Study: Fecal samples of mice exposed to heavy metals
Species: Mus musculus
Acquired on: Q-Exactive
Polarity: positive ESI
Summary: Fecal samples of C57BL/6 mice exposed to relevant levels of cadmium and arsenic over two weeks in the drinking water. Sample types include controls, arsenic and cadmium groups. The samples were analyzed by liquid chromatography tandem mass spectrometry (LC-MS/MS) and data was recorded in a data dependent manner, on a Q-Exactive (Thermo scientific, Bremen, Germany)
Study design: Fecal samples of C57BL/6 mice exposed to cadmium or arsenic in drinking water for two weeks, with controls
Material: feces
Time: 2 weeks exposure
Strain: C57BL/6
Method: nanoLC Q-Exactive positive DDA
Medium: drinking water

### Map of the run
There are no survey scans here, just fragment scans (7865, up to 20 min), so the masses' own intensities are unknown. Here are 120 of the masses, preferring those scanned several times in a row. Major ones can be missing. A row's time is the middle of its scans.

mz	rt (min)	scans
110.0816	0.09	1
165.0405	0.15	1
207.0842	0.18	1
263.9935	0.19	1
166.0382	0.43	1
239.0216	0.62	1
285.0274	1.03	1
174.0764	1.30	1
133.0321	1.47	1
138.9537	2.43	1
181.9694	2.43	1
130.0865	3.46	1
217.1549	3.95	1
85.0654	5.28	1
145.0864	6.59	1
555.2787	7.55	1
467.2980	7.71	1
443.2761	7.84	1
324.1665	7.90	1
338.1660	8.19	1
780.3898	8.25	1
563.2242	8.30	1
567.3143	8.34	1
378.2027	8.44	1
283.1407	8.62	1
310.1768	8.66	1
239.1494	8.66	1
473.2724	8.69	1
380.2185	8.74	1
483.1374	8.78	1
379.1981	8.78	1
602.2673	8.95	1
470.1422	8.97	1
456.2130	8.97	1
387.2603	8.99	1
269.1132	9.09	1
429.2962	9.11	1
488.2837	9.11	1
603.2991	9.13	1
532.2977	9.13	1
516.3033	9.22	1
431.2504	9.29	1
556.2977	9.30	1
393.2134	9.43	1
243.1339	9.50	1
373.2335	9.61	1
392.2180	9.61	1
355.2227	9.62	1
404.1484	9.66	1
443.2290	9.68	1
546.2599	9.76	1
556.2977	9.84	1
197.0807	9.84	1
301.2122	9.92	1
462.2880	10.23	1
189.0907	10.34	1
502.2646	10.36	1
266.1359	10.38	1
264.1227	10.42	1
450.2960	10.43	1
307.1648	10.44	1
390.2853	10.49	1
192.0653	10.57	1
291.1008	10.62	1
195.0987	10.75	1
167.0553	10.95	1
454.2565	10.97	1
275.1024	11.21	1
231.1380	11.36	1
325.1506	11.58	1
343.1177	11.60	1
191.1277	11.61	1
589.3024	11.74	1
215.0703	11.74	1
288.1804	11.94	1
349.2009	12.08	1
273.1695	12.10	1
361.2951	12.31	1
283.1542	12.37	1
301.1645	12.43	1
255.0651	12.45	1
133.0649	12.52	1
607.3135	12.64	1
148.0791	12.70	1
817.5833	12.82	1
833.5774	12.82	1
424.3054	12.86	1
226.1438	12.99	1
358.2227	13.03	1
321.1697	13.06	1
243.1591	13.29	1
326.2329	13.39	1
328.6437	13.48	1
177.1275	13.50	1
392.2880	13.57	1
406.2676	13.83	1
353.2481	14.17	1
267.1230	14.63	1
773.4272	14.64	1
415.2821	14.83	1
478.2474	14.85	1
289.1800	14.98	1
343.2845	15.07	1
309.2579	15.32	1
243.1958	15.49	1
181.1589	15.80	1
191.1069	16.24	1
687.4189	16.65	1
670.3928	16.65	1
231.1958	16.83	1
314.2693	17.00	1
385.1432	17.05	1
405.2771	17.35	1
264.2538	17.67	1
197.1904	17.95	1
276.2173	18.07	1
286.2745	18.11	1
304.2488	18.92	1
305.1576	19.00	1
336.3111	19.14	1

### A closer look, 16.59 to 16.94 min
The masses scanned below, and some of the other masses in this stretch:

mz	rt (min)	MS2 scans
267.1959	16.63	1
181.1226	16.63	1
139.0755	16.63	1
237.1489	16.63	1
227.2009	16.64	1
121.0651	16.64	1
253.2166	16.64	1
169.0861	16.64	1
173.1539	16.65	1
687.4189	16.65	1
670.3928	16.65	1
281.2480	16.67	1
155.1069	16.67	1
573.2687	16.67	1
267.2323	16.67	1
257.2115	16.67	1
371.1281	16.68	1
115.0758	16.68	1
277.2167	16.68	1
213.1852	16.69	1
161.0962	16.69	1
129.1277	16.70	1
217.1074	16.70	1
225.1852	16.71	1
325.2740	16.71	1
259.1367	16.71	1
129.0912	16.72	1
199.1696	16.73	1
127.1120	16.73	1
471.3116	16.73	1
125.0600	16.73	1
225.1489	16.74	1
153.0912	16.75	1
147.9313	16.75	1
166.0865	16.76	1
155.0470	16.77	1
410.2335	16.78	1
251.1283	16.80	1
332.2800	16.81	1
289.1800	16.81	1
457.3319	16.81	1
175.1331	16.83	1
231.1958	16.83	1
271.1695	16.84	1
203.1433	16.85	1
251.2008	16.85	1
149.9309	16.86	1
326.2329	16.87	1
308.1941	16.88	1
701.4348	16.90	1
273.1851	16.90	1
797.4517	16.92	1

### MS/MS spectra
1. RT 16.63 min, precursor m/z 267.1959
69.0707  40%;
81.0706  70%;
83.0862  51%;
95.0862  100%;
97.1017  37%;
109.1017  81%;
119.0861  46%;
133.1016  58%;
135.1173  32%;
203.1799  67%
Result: Composition C16H27O3+; not identified further.
Peaks:
- 69.0707 C5H9+
- 81.0706 C6H9+
- 83.0862 C6H11+
- 95.0862 C7H11+
- 97.1017 C7H13+
- 109.1017 C8H13+
- 119.0861 C9H11+
- 133.1016 C10H13+
- 135.1173 C10H15+
- 203.1799 C15H23+ loss of CH2O2 + H2O

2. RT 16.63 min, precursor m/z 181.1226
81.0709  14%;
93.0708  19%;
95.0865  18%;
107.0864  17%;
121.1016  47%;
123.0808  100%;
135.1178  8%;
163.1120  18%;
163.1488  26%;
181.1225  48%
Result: Composition C11H17O2+; not identified further.
Peaks:
- 81.0709 C6H9+
- 93.0708 C7H9+ loss of C4H8O2
- 95.0865 C7H11+ loss of C4H6O2
- 107.0864 C8H11+ loss of C3H6O2
- 121.1016 C9H13+ loss of C2H4O2
- 123.0808 C8H11O+ loss of C3H6O
- 135.1178 C10H15+ loss of CH2O2
- 163.1120 C11H15O+ loss of H2O
- 181.1225 precursor

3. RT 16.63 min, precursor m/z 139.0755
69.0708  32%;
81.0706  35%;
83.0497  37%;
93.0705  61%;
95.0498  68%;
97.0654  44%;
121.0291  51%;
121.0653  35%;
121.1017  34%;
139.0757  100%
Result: Likely formula C8H10O2 ([M+H]+, ion C8H11O2+).
Peaks:
- 69.0708 C5H9+ loss of C3H2O2
- 81.0706 C6H9+ loss of C2H2O2
- 83.0497 C5H7O+ loss of C3H4O
- 93.0705 C7H9+ loss of CH2O2
- 95.0498 C6H7O+ loss of C2H4O
- 97.0654 C6H9O+ loss of C2H2O
- 121.0653 C8H9O+ loss of H2O
- 139.0757 precursor

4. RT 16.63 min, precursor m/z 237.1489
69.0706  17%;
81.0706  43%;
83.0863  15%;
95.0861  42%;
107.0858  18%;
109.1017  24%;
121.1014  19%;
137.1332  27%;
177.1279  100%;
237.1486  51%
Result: Composition C14H21O3+; not identified further.
Peaks:
- 69.0706 C5H9+
- 81.0706 C6H9+
- 83.0863 C6H11+
- 95.0861 C7H11+
- 107.0858 C8H11+
- 109.1017 C8H13+
- 121.1014 C9H13+
- 137.1332 C10H17+
- 177.1279 C12H17O+ loss of C2H4O2
- 237.1486 precursor

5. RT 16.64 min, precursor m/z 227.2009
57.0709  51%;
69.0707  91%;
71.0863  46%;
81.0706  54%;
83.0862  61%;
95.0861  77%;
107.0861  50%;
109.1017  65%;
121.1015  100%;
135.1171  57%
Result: Likely formula C14H26O2 ([M+H]+, ion C14H27O2+). Likely class: Fatty Acyls.
Peaks:
- 57.0709 C4H9+
- 69.0707 C5H9+
- 71.0863 C5H11+
- 81.0706 C6H9+
- 83.0862 C6H11+
- 95.0861 C7H11+
- 107.0861 C8H11+
- 109.1017 C8H13+
- 121.1015 C9H13+

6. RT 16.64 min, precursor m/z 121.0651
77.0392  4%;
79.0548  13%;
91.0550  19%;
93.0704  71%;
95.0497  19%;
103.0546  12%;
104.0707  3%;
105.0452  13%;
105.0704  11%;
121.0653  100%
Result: Composition C8H9O+; not identified further. Likely class: Benzene and substituted derivatives.
Peaks:
- 77.0392 C6H5+ loss of C2H4O
- 79.0548 C6H7+ loss of C2H2O
- 91.0550 C7H7+ loss of CH2O
- 93.0704 C7H9+ loss of CO
- 95.0497 C6H7O+ loss of C2H2
- 103.0546 C8H7+ loss of H2O
- 121.0653 precursor

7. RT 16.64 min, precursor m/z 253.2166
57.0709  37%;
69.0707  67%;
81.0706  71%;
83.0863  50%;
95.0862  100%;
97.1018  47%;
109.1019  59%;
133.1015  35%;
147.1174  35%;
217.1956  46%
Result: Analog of FA 18:1; mass difference -30.0470, -C2H6. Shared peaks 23, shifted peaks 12. Formula C16H28O2, [M+H]+. The formula is firmer than the structure.
Peaks:
- 57.0709 C4H9+
- 69.0707 C5H9+
- 81.0706 C6H9+
- 83.0863 C6H11+
- 95.0862 C7H11+
- 97.1018 C7H13+
- 109.1019 C8H13+
- 133.1015 C10H13+
- 217.1956 C16H25+ loss of 2 H2O

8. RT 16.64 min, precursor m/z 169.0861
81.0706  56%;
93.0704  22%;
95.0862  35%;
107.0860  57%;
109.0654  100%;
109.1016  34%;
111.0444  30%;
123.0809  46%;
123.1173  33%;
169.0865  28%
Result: Composition C9H13O3+; not identified further.
Peaks:
- 81.0706 C6H9+ loss of C3H4O3
- 93.0704 C7H9+ loss of C2H4O3
- 95.0862 C7H11+ loss of C2H2O3
- 107.0860 C8H11+ loss of CH2O3
- 109.0654 C7H9O+ loss of C2H4O2
- 111.0444 C6H7O2+ loss of C3H6O
- 123.0809 C8H11O+ loss of CH2O2
- 169.0865 precursor

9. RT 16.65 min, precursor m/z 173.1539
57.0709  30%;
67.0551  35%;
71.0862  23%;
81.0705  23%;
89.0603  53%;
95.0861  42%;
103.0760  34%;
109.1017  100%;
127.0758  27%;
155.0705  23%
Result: Likely formula C10H20O2 ([M+H]+, ion C10H21O2+).
Peaks:
- 57.0709 C4H9+
- 67.0551 C5H7+
- 71.0862 C5H11+
- 81.0705 C6H9+
- 95.0861 C7H11+
- 103.0760 C5H11O2+ loss of C5H10
- 109.1017 C8H13+

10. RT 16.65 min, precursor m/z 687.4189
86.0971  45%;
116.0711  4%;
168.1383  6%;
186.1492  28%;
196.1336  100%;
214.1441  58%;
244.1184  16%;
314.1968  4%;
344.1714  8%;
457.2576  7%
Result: Likely formula C33H55N3O11 ([M+NH4]+, ion C33H59N4O11+). Likely class: Peptidomimetics.
Chance of each structure for C33H55N3O11 [M+NH4]+:
- CC(C)C1OC(=O)C(C(C)C)N(C)C(=O)C(C(C)C)OC(=O)C(C(C)C(=O)O)N(C)C(=O)C(C(C)C)OC(=O)C(C(C)C)N(C)C1=O (in silico), p=0.20
- CC(C)C1OC(=O)C(C(C)C)N(C)C(=O)C(C(C)C)OC(=O)C(C(C)C)N(C)C(=O)C(C(C)C(=O)O)OC(=O)C(C(C)C)N(C)C1=O (in silico), p=0.03
- other, p=0.77
Peaks:
- 86.0971 C5H12N+
- 168.1383 C10H18NO+
- 186.1492 C10H20NO2+
- 196.1336 C11H18NO2+
- 214.1441 C11H20NO3+
- 244.1184 C11H18NO5+
- 344.1714 C16H26NO7+
- 457.2576 C22H37N2O8+

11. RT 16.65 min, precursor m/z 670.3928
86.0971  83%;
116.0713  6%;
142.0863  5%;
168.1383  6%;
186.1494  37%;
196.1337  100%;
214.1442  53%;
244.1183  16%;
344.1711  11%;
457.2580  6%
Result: Elutes with scan 10, and together they fit one molecule, C33H55N3O11, as [M+NH4]+ there and [M+H]+ here. That would make the ion C33H56N3O11+.
Chance of each structure for C33H55N3O11 [M+H]+:
- CC(C)C1OC(=O)C(C(C)C)N(C)C(=O)C(C(C)C)OC(=O)C(C(C)C(=O)O)N(C)C(=O)C(C(C)C)OC(=O)C(C(C)C)N(C)C1=O (in silico), p=0.18
- other, p=0.82
Peaks:
- 86.0971 C5H12N+
- 116.0713 C5H10NO2+
- 142.0863 C7H12NO2+
- 168.1383 C10H18NO+
- 186.1494 C10H20NO2+
- 196.1337 C11H18NO2+
- 214.1442 C11H20NO3+
- 244.1183 C11H18NO5+
- 344.1711 C16H26NO7+
- 457.2580 C22H37N2O8+

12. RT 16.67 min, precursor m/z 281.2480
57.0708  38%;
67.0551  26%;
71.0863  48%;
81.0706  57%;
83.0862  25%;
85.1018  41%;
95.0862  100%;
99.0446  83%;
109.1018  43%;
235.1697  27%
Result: Composition C18H33O2+; not identified further.
Chance of each structure for C18H32O2 [M+H]+:
- octadec-9-ene-2,5-dione, CCCCCCCCC=CCCCC(=O)CCC(C)=O, p=0.06
- other, p=0.94
Peaks:
- 57.0708 C4H9+
- 67.0551 C5H7+
- 71.0863 C5H11+
- 81.0706 C6H9+
- 83.0862 C6H11+
- 85.1018 C6H13+
- 95.0862 C7H11+
- 99.0446 C5H7O2+
- 109.1018 C8H13+

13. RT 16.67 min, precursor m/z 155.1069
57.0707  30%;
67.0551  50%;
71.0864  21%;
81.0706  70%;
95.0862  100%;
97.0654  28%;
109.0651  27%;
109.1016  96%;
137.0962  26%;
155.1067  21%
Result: Composition C9H15O2+; not identified further.
Peaks:
- 57.0707 C4H9+ loss of C5H6O2
- 67.0551 C5H7+ loss of C4H8O2
- 71.0864 C5H11+ loss of C4H4O2
- 81.0706 C6H9+ loss of C3H6O2
- 95.0862 C7H11+ loss of C2H4O2
- 97.0654 C6H9O+ loss of C3H6O
- 109.0651 C7H9O+ loss of C2H6O
- 109.1016 C8H13+ loss of CH2O2
- 137.0962 C9H13O+ loss of H2O
- 155.1067 precursor

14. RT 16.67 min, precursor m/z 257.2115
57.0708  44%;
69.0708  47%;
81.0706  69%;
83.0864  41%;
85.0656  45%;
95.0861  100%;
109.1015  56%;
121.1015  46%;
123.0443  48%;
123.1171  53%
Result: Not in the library, but it fragments like FA 14:1 offset by +30.0106 = +CH2O. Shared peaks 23, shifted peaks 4. Likely C15H28O3, observed as [M+H]+. The link is tentative.
Peaks:
- 57.0708 C4H9+
- 69.0708 C5H9+
- 81.0706 C6H9+
- 83.0864 C6H11+
- 85.0656 C5H9O+
- 95.0861 C7H11+
- 109.1015 C8H13+
- 121.1015 C9H13+
- 123.1171 C9H15+

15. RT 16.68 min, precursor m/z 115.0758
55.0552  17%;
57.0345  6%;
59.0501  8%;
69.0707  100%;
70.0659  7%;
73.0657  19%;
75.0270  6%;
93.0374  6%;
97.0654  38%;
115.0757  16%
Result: Likely formula C6H10O2 ([M+H]+, ion C6H11O2+). Likely class: Lactones.
Peaks:
- 55.0552 C4H7+ loss of C2H4O2
- 57.0345 C3H5O+ loss of C3H6O
- 59.0501 C3H7O+ loss of C3H4O
- 69.0707 C5H9+ loss of CH2O2
- 73.0657 C4H9O+ loss of C2H2O
- 97.0654 C6H9O+ loss of H2O
- 115.0757 precursor

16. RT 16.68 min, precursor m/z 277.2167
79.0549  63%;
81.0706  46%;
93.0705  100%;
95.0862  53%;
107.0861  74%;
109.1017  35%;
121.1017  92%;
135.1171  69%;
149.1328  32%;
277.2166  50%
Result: Precursor ion composition C18H29O2+; no structure assigned.
Peaks:
- 79.0549 C6H7+
- 81.0706 C6H9+
- 93.0705 C7H9+
- 95.0862 C7H11+
- 107.0861 C8H11+
- 109.1017 C8H13+
- 121.1017 C9H13+
- 135.1171 C10H15+
- 149.1328 C11H17+
- 277.2166 precursor

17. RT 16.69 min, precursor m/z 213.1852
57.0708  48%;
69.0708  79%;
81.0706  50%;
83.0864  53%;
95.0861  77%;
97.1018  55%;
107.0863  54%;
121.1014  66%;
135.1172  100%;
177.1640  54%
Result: Level 3: related to FA 14:1, with -CH2 (-14.0157 Da). (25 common, 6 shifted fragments) Formula C13H24O2, [M+H]+. Probably one CH2 fewer (demethylated form or lower homolog); the site is not known. Treat the relationship as a lead only.
Peaks:
- 57.0708 C4H9+
- 69.0708 C5H9+
- 81.0706 C6H9+
- 83.0864 C6H11+
- 95.0861 C7H11+
- 97.1018 C7H13+
- 107.0863 C8H11+
- 135.1172 C10H15+
- 177.1640 C13H21+ loss of 2 H2O

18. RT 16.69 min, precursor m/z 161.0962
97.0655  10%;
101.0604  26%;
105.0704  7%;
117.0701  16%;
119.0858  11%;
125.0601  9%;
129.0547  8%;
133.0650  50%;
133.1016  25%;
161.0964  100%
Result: Composition C11H13O+; not identified further.
Chance of each structure for C11H14O2 [M+H-H2O]+:
- 3-(4-ethylphenyl)propanoic Acid, CCc1ccc(CCC(=O)O)cc1, p=0.11
- Ethyl 3-phenylpropionate, CCOC(=O)CCc1ccccc1, p=0.04
- other, p=0.85
Peaks:
- 97.0655 C6H9O+ loss of C5H4
- 105.0704 C8H9+ loss of C3H4O
- 117.0701 C9H9+ loss of C2H4O
- 119.0858 C9H11+ loss of C2H2O
- 133.0650 C9H9O+ loss of C2H4
- 133.1016 C10H13+ loss of CO
- 161.0964 precursor

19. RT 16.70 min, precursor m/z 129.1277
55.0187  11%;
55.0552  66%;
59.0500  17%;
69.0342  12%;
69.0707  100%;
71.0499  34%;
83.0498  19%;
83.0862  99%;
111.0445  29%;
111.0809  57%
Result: Likely formula C8H16O ([M+H]+, ion C8H17O+).
Chance of each structure for C8H16O [M+H]+:
- 1-Octen-3-ol, C=CC(O)CCCCC, p=0.11
- 3,4-dimethylhexanal, CCC(C)C(C)CC=O, p=0.03
- other, p=0.86
Peaks:
- 55.0552 C4H7+ loss of C4H10O
- 59.0500 C3H7O+ loss of C5H10
- 69.0707 C5H9+ loss of C3H8O
- 71.0499 C4H7O+ loss of C4H10
- 83.0862 C6H11+ loss of C2H6O

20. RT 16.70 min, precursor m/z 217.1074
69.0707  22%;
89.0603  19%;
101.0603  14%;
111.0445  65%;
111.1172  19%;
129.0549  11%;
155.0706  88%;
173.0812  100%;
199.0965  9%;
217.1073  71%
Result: Composition C10H17O5+; not identified further.
Peaks:
- 69.0707 C5H9+
- 89.0603 C4H9O2+
- 101.0603 C5H9O2+
- 111.0445 C6H7O2+
- 111.1172 C8H15+
- 129.0549 C6H9O3+ loss of C4H8O2
- 155.0706 C8H11O3+ loss of C2H6O2
- 173.0812 C8H13O4+ loss of C2H4O
- 199.0965 C10H15O4+ loss of H2O
- 217.1073 precursor

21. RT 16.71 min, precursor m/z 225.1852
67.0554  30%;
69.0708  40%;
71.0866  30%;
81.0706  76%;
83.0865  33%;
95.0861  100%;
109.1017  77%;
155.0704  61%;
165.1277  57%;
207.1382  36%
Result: Composition C14H25O2+; not identified further.
Peaks:
- 67.0554 C5H7+
- 69.0708 C5H9+
- 71.0866 C5H11+
- 81.0706 C6H9+
- 83.0865 C6H11+
- 95.0861 C7H11+
- 109.1017 C8H13+
- 165.1277 C11H17O+ loss of C3H8O

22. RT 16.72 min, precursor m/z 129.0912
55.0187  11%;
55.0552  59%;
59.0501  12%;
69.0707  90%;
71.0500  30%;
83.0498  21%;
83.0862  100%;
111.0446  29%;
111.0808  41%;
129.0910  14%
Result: Likely formula C7H12O2 ([M+H]+, ion C7H13O2+).
Peaks:
- 55.0187 C3H3O+ loss of C4H10O
- 55.0552 C4H7+ loss of C3H6O2
- 59.0501 C3H7O+ loss of C4H6O
- 69.0707 C5H9+ loss of C2H4O2
- 71.0500 C4H7O+ loss of C3H6O
- 83.0498 C5H7O+ loss of C2H6O
- 83.0862 C6H11+ loss of CH2O2
- 111.0808 C7H11O+ loss of H2O
- 129.0910 precursor

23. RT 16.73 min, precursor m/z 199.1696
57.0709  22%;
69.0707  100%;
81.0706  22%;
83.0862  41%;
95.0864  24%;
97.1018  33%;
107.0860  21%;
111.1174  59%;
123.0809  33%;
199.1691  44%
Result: Composition C12H23O2+; not identified further.
Peaks:
- 57.0709 C4H9+
- 69.0707 C5H9+
- 81.0706 C6H9+
- 83.0862 C6H11+
- 95.0864 C7H11+
- 97.1018 C7H13+
- 107.0860 C8H11+
- 111.1174 C8H15+ loss of C4H8O2
- 199.1691 precursor

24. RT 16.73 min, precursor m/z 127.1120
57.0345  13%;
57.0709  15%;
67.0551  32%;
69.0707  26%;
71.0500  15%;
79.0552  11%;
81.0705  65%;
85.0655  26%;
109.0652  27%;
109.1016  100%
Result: Composition C8H15O+; not identified further.
Peaks:
- 57.0345 C3H5O+ loss of C5H10
- 57.0709 C4H9+ loss of C4H6O
- 67.0551 C5H7+ loss of C3H8O
- 69.0707 C5H9+ loss of C3H6O
- 71.0500 C4H7O+ loss of C4H8
- 79.0552 C6H7+
- 81.0705 C6H9+ loss of C2H6O
- 85.0655 C5H9O+ loss of C3H6
- 109.1016 C8H13+ loss of H2O

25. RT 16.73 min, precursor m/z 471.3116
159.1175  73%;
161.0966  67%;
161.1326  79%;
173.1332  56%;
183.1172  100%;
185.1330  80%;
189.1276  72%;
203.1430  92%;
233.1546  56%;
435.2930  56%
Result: Level 4: C29H43O5+.
Peaks:
- 159.1175 C12H15+
- 161.0966 C11H13O+
- 161.1326 C12H17+
- 173.1332 C13H17+
- 183.1172 C14H15+
- 185.1330 C14H17+
- 189.1276 C13H17O+
- 203.1430 C14H19O+
- 233.1546 C15H21O2+
- 435.2930 C29H39O3+ loss of 2 H2O

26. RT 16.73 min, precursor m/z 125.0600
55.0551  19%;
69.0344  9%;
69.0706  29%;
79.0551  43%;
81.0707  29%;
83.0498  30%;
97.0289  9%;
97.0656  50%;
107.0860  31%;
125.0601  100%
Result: Composition C7H9O2+; not identified further.
Peaks:
- 55.0551 C4H7+ loss of C3H2O2
- 69.0344 C4H5O+ loss of C3H4O
- 69.0706 C5H9+ loss of C2O2
- 79.0551 C6H7+ loss of CH2O2
- 81.0707 C6H9+ loss of CO2
- 83.0498 C5H7O+ loss of C2H2O
- 97.0289 C5H5O2+ loss of C2H4
- 97.0656 C6H9O+ loss of CO
- 125.0601 precursor

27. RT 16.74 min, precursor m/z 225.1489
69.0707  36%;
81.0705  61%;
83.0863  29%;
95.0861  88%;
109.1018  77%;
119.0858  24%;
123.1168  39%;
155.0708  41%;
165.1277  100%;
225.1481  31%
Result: Likely formula C13H20O3 ([M+H]+, ion C13H21O3+).
Peaks:
- 69.0707 C5H9+
- 81.0705 C6H9+
- 83.0863 C6H11+
- 95.0861 C7H11+
- 109.1018 C8H13+
- 119.0858 C9H11+
- 123.1168 C9H15+
- 155.0708 C8H11O3+ loss of C5H10
- 165.1277 C11H17O+ loss of C2H4O2
- 225.1481 precursor

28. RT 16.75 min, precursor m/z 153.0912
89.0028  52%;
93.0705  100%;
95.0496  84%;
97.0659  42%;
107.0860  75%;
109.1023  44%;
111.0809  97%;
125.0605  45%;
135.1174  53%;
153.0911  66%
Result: Composition C9H13O2+; not identified further.
Peaks:
- 93.0705 C7H9+ loss of C2H4O2
- 95.0496 C6H7O+ loss of C3H6O
- 97.0659 C6H9O+ loss of C3H4O
- 107.0860 C8H11+ loss of CH2O2
- 109.1023 C8H13+ loss of CO2
- 111.0809 C7H11O+ loss of C2H2O
- 125.0605 C7H9O2+ loss of C2H4
- 153.0911 precursor

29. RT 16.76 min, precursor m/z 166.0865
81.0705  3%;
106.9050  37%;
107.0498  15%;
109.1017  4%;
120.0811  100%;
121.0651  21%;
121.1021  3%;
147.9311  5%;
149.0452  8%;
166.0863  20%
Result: Composition C9H12NO2+; not identified further.
Chance of each structure:
- Cinnamic acid, O=C(O)C=Cc1ccccc1 as [M+NH4]+, p=0.29
- Phenylalanine, NC(Cc1ccccc1)C(=O)O as [M+H]+, p=0.05
- other, p=0.66
Peaks:
- 107.0498 C7H7O+ loss of C2H5NO
- 120.0811 C8H10N+ loss of CH2O2
- 121.0651 C8H9O+ loss of CH3NO
- 166.0863 precursor

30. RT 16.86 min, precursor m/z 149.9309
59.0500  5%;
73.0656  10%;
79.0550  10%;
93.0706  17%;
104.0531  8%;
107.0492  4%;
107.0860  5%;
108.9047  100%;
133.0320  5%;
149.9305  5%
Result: Not annotated.

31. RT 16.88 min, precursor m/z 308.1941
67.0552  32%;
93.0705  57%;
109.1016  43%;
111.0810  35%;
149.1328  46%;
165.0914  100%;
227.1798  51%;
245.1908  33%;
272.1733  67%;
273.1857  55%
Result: Mass differences fit 2 H2O to 272.1733. Fragments with one fitting formula: 149.1328 C11H17+, 111.0810 C7H11O+, 109.1016 C8H13+, 93.0705 C7H9+, 67.0552 C5H7+.

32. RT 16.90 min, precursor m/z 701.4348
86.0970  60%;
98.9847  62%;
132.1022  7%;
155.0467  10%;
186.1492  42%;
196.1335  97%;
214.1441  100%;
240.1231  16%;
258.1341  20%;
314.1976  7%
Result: Likely formula C34H57N3O11 ([M+NH4]+, ion C34H61N4O11+). Likely class: Peptidomimetics.
Chance of each structure for C34H57N3O11 [M+NH4]+:
- CCC(C(=O)O)C1C(=O)OC(C(C)C)C(=O)N(C)C(C(C)C)C(=O)OC(C(C)C)C(=O)N(C)C(C(C)C)C(=O)OC(C(C)C)C(=O)N1C (in silico), p=0.06
- CC(C)C1OC(=O)C(C(C)C)N(C)C(=O)C(C(C)C)OC(=O)C(C(C)CC(=O)O)N(C)C(=O)C(C(C)C)OC(=O)C(C(C)C)N(C)C1=O (in silico), p=0.04
- CCC(C(=O)O)C1OC(=O)C(C(C)C)N(C)C(=O)C(C(C)C)OC(=O)C(C(C)C)N(C)C(=O)C(C(C)C)OC(=O)C(C(C)C)N(C)C1=O (in silico), p=0.03
- other, p=0.87
Peaks:
- 86.0970 C5H12N+
- 132.1022 C6H14NO2+
- 155.0467 C6H7N2O3+
- 186.1492 C10H20NO2+
- 196.1335 C11H18NO2+
- 214.1441 C11H20NO3+
- 240.1231 C12H18NO4+
- 258.1341 C12H20NO5+
- 314.1976 C16H28NO5+

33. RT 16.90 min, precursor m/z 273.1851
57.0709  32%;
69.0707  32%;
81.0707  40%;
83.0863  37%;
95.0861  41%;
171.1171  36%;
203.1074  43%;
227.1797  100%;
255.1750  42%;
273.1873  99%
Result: Composition C18H25O2+; not identified further.
Peaks:
- 57.0709 C4H9+
- 69.0707 C5H9+
- 81.0707 C6H9+
- 83.0863 C6H11+
- 95.0861 C7H11+
- 171.1171 C13H15+
- 203.1074 C13H15O2+ loss of C5H10
- 227.1797 C17H23+ loss of CH2O2
- 255.1750 C18H23O+ loss of H2O
- 273.1873 precursor

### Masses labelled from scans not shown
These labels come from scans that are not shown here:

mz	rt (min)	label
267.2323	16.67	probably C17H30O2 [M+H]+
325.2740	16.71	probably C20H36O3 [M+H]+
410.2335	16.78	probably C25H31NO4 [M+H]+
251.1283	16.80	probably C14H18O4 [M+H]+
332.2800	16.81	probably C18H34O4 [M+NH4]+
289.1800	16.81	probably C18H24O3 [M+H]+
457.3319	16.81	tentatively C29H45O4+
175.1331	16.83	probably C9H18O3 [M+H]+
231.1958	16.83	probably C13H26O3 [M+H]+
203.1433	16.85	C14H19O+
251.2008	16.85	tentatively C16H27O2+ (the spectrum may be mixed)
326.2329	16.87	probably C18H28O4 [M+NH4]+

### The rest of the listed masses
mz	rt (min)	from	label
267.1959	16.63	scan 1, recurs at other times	C16H27O3+ (perhaps background, or a peak's tail)
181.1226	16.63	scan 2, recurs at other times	C11H17O2+ (perhaps background, or a peak's tail)
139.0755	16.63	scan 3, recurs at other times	probably C8H10O2 [M+H]+ (perhaps background, or a peak's tail)
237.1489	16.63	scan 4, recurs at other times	C14H21O3+ (perhaps background, or a peak's tail)
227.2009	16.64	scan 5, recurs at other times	probably C14H26O2 [M+H]+ (perhaps background, or a peak's tail)
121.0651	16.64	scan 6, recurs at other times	C8H9O+ (perhaps background, or a peak's tail)
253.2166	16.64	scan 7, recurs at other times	probably C16H28O2 [M+H]+ (perhaps background, or a peak's tail)
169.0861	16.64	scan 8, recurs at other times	C9H13O3+ (perhaps background, or a peak's tail)
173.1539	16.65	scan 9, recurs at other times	probably C10H20O2 [M+H]+ (perhaps background, or a peak's tail)
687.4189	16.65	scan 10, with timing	probably [M+NH4]+ of the molecule that gives 670.3928 (C33H55N3O11)
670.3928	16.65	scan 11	probably C33H55N3O11 [M+H]+
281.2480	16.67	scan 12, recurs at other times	C18H33O2+ (perhaps background, or a peak's tail)
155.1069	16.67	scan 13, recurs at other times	C9H15O2+ (perhaps background, or a peak's tail)
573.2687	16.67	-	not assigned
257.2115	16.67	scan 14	probably C15H28O3 [M+H]+
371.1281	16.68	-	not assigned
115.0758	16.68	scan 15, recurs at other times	probably C6H10O2 [M+H]+ (perhaps background, or a peak's tail)
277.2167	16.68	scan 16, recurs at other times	C18H29O2+ (perhaps background, or a peak's tail)
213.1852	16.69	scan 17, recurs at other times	probably C13H24O2 [M+H]+ (perhaps background, or a peak's tail)
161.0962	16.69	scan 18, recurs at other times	C11H13O+ (perhaps background, or a peak's tail)
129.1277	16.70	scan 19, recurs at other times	probably C8H16O [M+H]+ (perhaps background, or a peak's tail)
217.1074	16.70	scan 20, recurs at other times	C10H17O5+ (perhaps background, or a peak's tail)
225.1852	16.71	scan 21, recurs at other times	C14H25O2+ (perhaps background, or a peak's tail)
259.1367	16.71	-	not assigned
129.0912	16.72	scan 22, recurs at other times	probably C7H12O2 [M+H]+ (perhaps background, or a peak's tail)
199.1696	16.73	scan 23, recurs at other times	C12H23O2+ (perhaps background, or a peak's tail)
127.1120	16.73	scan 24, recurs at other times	C8H15O+ (perhaps background, or a peak's tail)
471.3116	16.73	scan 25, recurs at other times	C29H43O5+ (perhaps background, or a peak's tail)
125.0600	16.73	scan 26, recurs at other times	C7H9O2+ (perhaps background, or a peak's tail)
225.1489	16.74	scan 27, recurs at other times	probably C13H20O3 [M+H]+ (perhaps background, or a peak's tail)
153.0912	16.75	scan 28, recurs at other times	C9H13O2+ (perhaps background, or a peak's tail)
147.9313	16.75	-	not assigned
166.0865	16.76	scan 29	C9H12NO2+
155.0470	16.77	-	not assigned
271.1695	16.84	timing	probably [M+H-H2O]+ of the molecule that gives 289.1800 (C18H24O3)
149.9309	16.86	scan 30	not assigned
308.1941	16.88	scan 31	not assigned
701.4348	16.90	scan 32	probably C34H57N3O11 [M+NH4]+
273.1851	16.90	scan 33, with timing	probably [M+H-2H2O]+ of the molecule that gives 326.2329 (C18H28O4)
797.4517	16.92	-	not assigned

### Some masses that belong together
- At 16.65 min, 2 masses probably come from one molecule, C33H55N3O11: 670.3928 [M+H]+ and 687.4189 [M+NH4]+.
- At 16.81 min, 2 masses probably come from one molecule, C18H24O3: 289.1800 [M+H]+ and 271.1695 [M+H-H2O]+.
- At 16.87 min, 2 masses probably come from one molecule, C18H28O4: 326.2329 [M+NH4]+ and 273.1851 [M+H-2H2O]+.